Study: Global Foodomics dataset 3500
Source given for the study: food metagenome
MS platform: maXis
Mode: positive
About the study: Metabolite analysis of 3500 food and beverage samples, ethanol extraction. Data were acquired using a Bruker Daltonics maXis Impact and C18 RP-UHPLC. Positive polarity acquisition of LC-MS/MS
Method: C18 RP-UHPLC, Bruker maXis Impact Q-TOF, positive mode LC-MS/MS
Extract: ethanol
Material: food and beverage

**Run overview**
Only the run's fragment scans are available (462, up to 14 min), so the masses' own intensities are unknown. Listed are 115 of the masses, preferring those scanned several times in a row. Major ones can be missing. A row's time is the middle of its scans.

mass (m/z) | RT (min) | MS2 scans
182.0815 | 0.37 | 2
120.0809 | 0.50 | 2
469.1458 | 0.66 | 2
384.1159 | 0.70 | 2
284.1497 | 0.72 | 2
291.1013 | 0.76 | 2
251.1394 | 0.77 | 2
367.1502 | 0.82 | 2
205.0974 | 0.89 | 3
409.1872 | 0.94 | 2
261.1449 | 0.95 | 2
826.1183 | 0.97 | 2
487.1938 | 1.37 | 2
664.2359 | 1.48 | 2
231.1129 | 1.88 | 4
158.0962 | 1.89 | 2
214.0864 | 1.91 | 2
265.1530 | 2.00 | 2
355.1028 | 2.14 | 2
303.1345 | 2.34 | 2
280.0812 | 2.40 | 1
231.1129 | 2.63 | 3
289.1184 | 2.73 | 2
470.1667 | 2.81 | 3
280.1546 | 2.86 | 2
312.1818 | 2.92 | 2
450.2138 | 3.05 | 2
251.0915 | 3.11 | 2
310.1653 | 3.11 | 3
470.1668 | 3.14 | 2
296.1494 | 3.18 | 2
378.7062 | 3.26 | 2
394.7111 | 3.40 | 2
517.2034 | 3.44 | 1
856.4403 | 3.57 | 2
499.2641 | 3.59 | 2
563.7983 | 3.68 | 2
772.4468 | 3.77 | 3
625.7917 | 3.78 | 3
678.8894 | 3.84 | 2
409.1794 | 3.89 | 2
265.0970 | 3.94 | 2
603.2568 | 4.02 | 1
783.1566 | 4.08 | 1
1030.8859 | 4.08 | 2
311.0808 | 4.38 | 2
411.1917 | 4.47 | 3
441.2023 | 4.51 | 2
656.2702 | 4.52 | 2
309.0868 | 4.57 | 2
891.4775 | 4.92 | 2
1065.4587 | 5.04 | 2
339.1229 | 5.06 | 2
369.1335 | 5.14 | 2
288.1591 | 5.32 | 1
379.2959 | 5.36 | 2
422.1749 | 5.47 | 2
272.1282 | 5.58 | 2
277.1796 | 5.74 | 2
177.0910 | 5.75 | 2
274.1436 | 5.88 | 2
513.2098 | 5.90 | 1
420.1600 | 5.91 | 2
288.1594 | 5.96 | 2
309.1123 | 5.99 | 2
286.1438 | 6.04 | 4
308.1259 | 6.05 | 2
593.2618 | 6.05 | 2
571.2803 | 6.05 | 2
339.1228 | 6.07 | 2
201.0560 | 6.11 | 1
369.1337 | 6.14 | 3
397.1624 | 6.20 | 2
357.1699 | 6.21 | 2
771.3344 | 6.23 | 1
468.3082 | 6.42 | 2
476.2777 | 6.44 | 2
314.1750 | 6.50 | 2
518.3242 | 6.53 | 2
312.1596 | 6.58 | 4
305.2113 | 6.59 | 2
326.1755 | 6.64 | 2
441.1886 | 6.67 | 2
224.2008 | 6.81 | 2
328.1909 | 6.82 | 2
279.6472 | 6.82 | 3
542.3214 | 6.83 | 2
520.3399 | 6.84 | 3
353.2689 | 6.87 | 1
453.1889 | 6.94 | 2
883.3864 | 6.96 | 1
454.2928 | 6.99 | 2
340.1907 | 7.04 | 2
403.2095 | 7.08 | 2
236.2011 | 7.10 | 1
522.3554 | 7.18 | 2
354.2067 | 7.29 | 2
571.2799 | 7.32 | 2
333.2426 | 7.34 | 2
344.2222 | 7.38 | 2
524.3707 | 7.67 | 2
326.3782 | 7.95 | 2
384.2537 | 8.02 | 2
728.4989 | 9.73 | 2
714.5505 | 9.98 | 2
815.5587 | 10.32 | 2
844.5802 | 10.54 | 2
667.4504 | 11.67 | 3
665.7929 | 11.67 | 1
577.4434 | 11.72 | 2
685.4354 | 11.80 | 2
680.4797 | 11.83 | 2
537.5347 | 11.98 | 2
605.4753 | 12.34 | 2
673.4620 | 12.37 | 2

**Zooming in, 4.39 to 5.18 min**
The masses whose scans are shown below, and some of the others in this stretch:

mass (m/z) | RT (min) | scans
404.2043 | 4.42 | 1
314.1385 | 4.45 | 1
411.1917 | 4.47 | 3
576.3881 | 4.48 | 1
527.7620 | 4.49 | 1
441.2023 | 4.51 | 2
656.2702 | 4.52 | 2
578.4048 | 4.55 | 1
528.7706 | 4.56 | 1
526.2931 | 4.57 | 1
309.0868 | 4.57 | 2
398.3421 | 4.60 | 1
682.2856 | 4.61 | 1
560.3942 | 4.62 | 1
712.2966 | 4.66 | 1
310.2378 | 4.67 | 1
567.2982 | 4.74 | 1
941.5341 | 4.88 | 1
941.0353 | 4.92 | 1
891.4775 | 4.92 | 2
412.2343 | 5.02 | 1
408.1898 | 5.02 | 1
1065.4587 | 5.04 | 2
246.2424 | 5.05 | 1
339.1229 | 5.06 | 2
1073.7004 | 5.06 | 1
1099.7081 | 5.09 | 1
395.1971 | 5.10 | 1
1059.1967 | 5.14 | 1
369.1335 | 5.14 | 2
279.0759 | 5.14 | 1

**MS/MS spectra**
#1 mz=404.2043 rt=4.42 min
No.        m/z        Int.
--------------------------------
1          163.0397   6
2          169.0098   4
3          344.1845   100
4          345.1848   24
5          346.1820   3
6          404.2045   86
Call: Ion formula C20H31NNaO6+; adduct and structure open. (p = 0.92)

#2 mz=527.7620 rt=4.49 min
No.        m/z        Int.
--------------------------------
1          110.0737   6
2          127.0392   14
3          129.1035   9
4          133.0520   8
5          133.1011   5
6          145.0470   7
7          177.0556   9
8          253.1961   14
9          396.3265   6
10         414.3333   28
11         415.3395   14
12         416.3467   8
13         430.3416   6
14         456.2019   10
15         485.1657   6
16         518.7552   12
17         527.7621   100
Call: Small ions: 133.1011 C10H13+, 127.0392 C6H7O3+. No confident formula. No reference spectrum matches.

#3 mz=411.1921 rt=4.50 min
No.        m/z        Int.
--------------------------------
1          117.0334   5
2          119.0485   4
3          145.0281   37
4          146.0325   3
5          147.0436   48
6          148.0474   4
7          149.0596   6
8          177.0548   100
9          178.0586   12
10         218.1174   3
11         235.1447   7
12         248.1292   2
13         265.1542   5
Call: Likely COc1cc(C=CC(=O)NCCCCNC(=O)C=Cc2ccc(O)cc2)ccc1O (C23H26N2O5, [M+H]+). (p = 0.72). Likely class: Cinnamic acids and derivatives.
Candidates for C23H26N2O5 [M+H]+, with the chance of each: COc1cc(C=CC(=O)NCCCCNC(=O)C=Cc2ccc(O)cc2)ccc1O (0.72); Coumaroyl feruloylputrescine, COc1cc(C=CC(=O)N(CCCCN)C(=O)C=Cc2ccc(O)cc2)ccc1O (0.04); other (0.24)

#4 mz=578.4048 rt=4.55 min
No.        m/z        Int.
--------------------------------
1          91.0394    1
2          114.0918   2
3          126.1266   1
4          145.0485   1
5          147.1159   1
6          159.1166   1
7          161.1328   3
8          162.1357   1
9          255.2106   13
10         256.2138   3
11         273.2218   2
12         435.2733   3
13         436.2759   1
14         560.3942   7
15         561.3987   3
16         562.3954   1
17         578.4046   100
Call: Neutral losses: H2O to 560.3942. [M+H]+ of C33H55NO7; probably CC1CCC2(NC1)OC1CC3C4CCC5CC(OC6OC(CO)C(O)C(O)C6O)CCC5(C)C4CCC3(C)C1C2C or a near isomer. (p = 0.71)

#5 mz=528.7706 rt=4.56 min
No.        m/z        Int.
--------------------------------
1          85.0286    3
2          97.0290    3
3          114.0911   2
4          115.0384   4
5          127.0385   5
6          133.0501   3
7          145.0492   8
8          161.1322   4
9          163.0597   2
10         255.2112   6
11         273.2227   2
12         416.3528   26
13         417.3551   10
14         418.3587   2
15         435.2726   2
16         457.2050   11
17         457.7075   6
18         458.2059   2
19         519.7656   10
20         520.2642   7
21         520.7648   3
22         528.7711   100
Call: Small ions: 161.1322 C12H17+, 115.0384 C5H7O3+, 114.0911 C6H12NO+, 97.0290 C5H5O2+, 85.0286 C4H5O2+. No confident formula. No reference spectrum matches.

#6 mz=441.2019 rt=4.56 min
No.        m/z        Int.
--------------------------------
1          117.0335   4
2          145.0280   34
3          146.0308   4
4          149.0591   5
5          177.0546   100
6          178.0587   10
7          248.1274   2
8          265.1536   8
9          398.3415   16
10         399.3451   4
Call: Level 3: C24H28N2O6 | [M+H]+ | Diferuloyl putrescine or isomer | COc1cc(C=CC(=O)NCCCCNC(=O)C=Cc2ccc(O)c(OC)c2)ccc1O

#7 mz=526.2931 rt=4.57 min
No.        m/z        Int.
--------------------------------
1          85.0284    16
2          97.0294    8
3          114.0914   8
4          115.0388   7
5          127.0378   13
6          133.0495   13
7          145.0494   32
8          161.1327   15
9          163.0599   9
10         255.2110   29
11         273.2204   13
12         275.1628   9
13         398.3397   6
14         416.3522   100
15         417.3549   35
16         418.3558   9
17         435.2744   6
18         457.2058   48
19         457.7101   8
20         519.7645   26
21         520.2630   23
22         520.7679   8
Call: Small ions: 161.1327 C12H17+, 115.0388 C5H7O3+, 114.0914 C6H12NO+, 85.0284 C4H5O2+. No confident formula. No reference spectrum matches.

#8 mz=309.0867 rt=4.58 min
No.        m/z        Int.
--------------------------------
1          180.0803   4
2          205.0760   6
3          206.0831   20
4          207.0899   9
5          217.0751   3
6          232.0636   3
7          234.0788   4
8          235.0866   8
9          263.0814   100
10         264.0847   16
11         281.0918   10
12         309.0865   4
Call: Neutral losses: CO to 281.0918, CH2O2 to 263.0814. Likely Flazin, O=C(O)c1cc2c([nH]c3ccccc32)c(-c2ccc(CO)o2)n1 (C17H12N2O4, [M+H]+). (p = 0.81). Likely class: Harmala alkaloids.
Candidates for C17H12N2O4 [M+H]+, with the chance of each: Flazin, O=C(O)c1cc2c([nH]c3ccccc32)c(-c2ccc(CO)o2)n1 (0.81); other (0.19)

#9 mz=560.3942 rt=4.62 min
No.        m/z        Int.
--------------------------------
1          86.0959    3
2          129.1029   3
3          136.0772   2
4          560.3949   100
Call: Ion formula probably C33H54NO6+. Another ion of the same compound would help confirm this.

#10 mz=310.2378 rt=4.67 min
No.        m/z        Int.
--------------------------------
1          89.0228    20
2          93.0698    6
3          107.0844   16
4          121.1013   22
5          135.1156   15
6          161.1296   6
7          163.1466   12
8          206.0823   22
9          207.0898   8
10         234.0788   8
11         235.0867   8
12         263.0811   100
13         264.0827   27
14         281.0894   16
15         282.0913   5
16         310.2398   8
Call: Ion formula C18H32NO3+; adduct and structure open. A better scan would help confirm this. Much of the strong signal is not assigned to this ion.

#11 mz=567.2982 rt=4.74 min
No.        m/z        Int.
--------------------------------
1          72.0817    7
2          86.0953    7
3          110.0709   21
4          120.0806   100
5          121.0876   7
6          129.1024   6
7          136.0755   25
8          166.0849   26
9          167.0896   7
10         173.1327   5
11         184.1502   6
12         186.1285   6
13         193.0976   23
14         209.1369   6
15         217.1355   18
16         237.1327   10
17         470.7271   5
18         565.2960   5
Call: Small ions: 173.1327 C13H17+, 136.0755 C8H10NO+, 129.1024 C6H13N2O+, 120.0806 C8H10N+, 110.0709 C5H8N3+. No confident formula. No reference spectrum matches.

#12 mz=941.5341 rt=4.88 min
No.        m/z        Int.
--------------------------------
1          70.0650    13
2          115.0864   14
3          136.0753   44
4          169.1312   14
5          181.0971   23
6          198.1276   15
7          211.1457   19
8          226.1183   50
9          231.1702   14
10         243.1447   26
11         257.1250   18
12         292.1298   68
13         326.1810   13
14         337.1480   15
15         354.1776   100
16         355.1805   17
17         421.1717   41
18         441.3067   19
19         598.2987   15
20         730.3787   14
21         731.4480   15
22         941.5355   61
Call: Small ions: 115.0864 C5H11N2O+, 70.0650 C4H8N+. No confident formula. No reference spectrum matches.

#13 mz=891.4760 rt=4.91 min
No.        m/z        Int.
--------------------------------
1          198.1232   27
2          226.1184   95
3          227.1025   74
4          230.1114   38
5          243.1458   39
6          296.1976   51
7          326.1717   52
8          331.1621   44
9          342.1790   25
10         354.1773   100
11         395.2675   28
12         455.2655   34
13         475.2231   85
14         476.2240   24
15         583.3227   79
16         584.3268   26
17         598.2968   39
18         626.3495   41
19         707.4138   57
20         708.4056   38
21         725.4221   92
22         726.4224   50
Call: No confident formula. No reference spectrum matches.

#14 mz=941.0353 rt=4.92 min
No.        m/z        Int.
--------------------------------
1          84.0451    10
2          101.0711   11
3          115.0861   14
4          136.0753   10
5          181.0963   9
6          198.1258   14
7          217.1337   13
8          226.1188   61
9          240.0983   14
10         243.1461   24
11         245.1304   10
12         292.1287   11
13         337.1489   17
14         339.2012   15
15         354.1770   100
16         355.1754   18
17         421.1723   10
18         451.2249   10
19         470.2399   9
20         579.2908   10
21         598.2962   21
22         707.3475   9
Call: Small ions: 115.0861 C5H11N2O+, 101.0711 C4H9N2O+, 84.0451 C4H6NO+. No confident formula. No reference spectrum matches.

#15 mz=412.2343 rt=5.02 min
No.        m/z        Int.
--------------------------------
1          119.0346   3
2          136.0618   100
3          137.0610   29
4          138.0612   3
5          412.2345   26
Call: [M+H]+ of C22H29N5O3; best candidate, uncertain: CCCCCC(CC(=O)CCc1ccc(O)c(OC)c1)n1cnc2c(N)ncnc21. (p = 0.65). Likely class: Imidazopyrimidines.
Candidates for C22H29N5O3 [M+H]+, with the chance of each: CCCCCC(CC(=O)CCc1ccc(O)c(OC)c1)n1cnc2c(N)ncnc21 (0.65); other (0.35)

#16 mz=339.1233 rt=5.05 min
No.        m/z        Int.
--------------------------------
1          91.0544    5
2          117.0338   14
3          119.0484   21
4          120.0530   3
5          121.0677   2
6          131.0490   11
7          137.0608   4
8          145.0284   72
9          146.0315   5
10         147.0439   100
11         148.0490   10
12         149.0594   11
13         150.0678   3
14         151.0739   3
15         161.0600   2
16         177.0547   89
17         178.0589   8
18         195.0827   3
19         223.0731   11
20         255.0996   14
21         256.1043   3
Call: [M+H]+ of Demethoxycurcumin (C20H18O5); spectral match. COc1cc(C=CC(=O)CC(=O)C=Cc2ccc(O)cc2)ccc1O

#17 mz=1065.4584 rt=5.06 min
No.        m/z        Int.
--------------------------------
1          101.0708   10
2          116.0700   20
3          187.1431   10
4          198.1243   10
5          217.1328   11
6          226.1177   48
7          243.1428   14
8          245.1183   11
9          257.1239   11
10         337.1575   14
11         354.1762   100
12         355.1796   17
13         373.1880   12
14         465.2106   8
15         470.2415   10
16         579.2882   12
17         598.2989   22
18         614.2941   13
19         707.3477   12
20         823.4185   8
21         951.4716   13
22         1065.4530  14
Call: Small ions: 116.0700 C5H10NO2+, 101.0708 C4H9N2O+. No confident formula. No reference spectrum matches.

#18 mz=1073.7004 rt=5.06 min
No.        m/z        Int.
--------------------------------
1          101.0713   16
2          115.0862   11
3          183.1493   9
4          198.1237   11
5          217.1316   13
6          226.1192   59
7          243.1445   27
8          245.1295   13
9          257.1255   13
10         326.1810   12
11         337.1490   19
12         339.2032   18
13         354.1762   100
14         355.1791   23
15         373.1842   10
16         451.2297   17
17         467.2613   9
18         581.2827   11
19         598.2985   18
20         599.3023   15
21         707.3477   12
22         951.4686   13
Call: Small ions: 115.0862 C5H11N2O+, 101.0713 C4H9N2O+. No confident formula. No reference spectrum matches.

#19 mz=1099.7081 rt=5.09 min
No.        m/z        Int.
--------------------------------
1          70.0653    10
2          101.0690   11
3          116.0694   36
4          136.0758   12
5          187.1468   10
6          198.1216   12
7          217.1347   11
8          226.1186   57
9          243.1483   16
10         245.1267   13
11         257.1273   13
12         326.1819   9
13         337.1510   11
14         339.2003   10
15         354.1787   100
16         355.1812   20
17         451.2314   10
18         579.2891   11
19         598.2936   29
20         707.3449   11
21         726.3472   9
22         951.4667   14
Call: Small ions: 136.0758 C8H10NO+, 70.0653 C4H8N+. No confident formula. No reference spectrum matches.

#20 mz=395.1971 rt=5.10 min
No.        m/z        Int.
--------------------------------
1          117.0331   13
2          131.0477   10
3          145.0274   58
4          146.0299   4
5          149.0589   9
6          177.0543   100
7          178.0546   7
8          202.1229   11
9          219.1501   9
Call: Ion C23H27N2O4+, likely [M+H]+ of C23H26N2O4; structure open. (p = 1.00). Likely class: Cinnamic acids and derivatives.
Candidates for C23H26N2O4 [M+H]+, with the chance of each: COc1cc(C=CC(=O)N(CCCCN)C(=O)C=Cc2ccccc2)ccc1O (in silico) (0.09); COc1cc(C=CC(O)=NCCCCNC(=O)C=Cc2ccccc2)ccc1O (in silico) (0.05); other (0.86)

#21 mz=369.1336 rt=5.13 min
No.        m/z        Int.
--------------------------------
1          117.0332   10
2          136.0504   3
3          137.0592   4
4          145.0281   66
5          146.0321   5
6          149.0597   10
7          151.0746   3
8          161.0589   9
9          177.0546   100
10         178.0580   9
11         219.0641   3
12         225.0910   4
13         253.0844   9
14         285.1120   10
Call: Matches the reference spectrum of curcumin. Formula C21H20O6, ion [M+H]+, structure COc1cc(C=CC(=O)CC(=O)C=Cc2ccc(O)c(OC)c2)ccc1O. Could also be COc1cc(C=CC(=O)C=C(O)C=Cc2ccc(O)c(OC)c2)ccc1O.

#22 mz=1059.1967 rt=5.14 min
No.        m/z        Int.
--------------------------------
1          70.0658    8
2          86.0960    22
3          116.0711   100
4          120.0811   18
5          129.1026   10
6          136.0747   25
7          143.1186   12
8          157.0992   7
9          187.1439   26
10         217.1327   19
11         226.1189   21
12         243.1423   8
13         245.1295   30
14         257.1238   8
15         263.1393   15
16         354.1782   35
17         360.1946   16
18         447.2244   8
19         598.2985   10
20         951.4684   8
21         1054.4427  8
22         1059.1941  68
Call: Small ions: 129.1026 C6H13N2O+, 120.0811 C8H10N+, 116.0711 C5H10NO2+, 86.0960 C5H12N+. No confident formula. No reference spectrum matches.

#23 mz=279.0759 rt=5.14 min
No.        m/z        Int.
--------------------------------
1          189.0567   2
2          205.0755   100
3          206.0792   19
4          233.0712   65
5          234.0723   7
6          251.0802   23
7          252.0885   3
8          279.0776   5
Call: Ion C16H11N2O3+, likely [M+H]+ of C16H10N2O3; structure open. (p = 0.99).
Candidates for C16H10N2O3 [M+H]+, with the chance of each: 1-(furan-3-yl)-9H-pyrido[3,4-b]indole-3-carboxylic acid, O=C(O)c1cc2c([nH]c3ccccc32)c(-c2ccoc2)n1 (0.17); Dehydroxymethylflazine, O=C(O)c1cc2c([nH]c3ccccc32)c(-c2ccco2)n1 (0.15); other (0.68)

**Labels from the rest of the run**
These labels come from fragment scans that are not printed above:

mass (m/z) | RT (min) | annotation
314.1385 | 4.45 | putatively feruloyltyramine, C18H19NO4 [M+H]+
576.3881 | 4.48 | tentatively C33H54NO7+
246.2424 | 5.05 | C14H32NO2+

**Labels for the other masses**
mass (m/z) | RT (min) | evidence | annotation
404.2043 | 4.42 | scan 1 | C20H31NNaO6+
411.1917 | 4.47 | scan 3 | likely COc1cc(C=CC(=O)NCCCCNC(=O)C=Cc2ccc(O)cc2)ccc1O, C23H26N2O5 [M+H]+
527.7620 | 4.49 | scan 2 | not assigned
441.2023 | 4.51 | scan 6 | tentatively Diferuloyl putrescine or an isomer, C24H28N2O6 [M+H]+
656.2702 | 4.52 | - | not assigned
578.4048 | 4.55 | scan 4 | likely CC1CCC2(NC1)OC1CC3C4CCC5CC(OC6OC(CO)C(O)C(O)C6O)CCC5(C)C4CCC3(C)C1C2C or an isomer, C33H55NO7 [M+H]+
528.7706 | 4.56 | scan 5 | not assigned
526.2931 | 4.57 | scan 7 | not assigned
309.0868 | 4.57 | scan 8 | likely Flazin, C17H12N2O4 [M+H]+
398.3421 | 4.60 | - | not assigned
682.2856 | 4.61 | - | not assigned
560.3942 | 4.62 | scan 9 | tentatively C33H54NO6+
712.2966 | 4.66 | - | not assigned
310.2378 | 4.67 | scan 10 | probably C18H32NO3+ (the spectrum may be mixed)
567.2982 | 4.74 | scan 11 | not assigned
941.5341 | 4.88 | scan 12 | not assigned
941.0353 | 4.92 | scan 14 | not assigned
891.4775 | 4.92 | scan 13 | not assigned
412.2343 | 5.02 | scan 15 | tentatively CCCCCC(CC(=O)CCc1ccc(O)c(OC)c1)n1cnc2c(N)ncnc21, C22H29N5O3 [M+H]+
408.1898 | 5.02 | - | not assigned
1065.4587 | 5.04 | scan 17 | not assigned
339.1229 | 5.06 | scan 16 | putatively Demethoxycurcumin, C20H18O5 [M+H]+
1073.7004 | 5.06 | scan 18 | not assigned
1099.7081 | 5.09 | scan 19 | not assigned
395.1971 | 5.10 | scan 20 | probably C23H26N2O4 [M+H]+
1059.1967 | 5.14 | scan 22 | not assigned
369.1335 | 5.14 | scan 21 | putatively curcumin or an isomer, C21H20O6 [M+H]+
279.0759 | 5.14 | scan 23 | probably C16H10N2O3 [M+H]+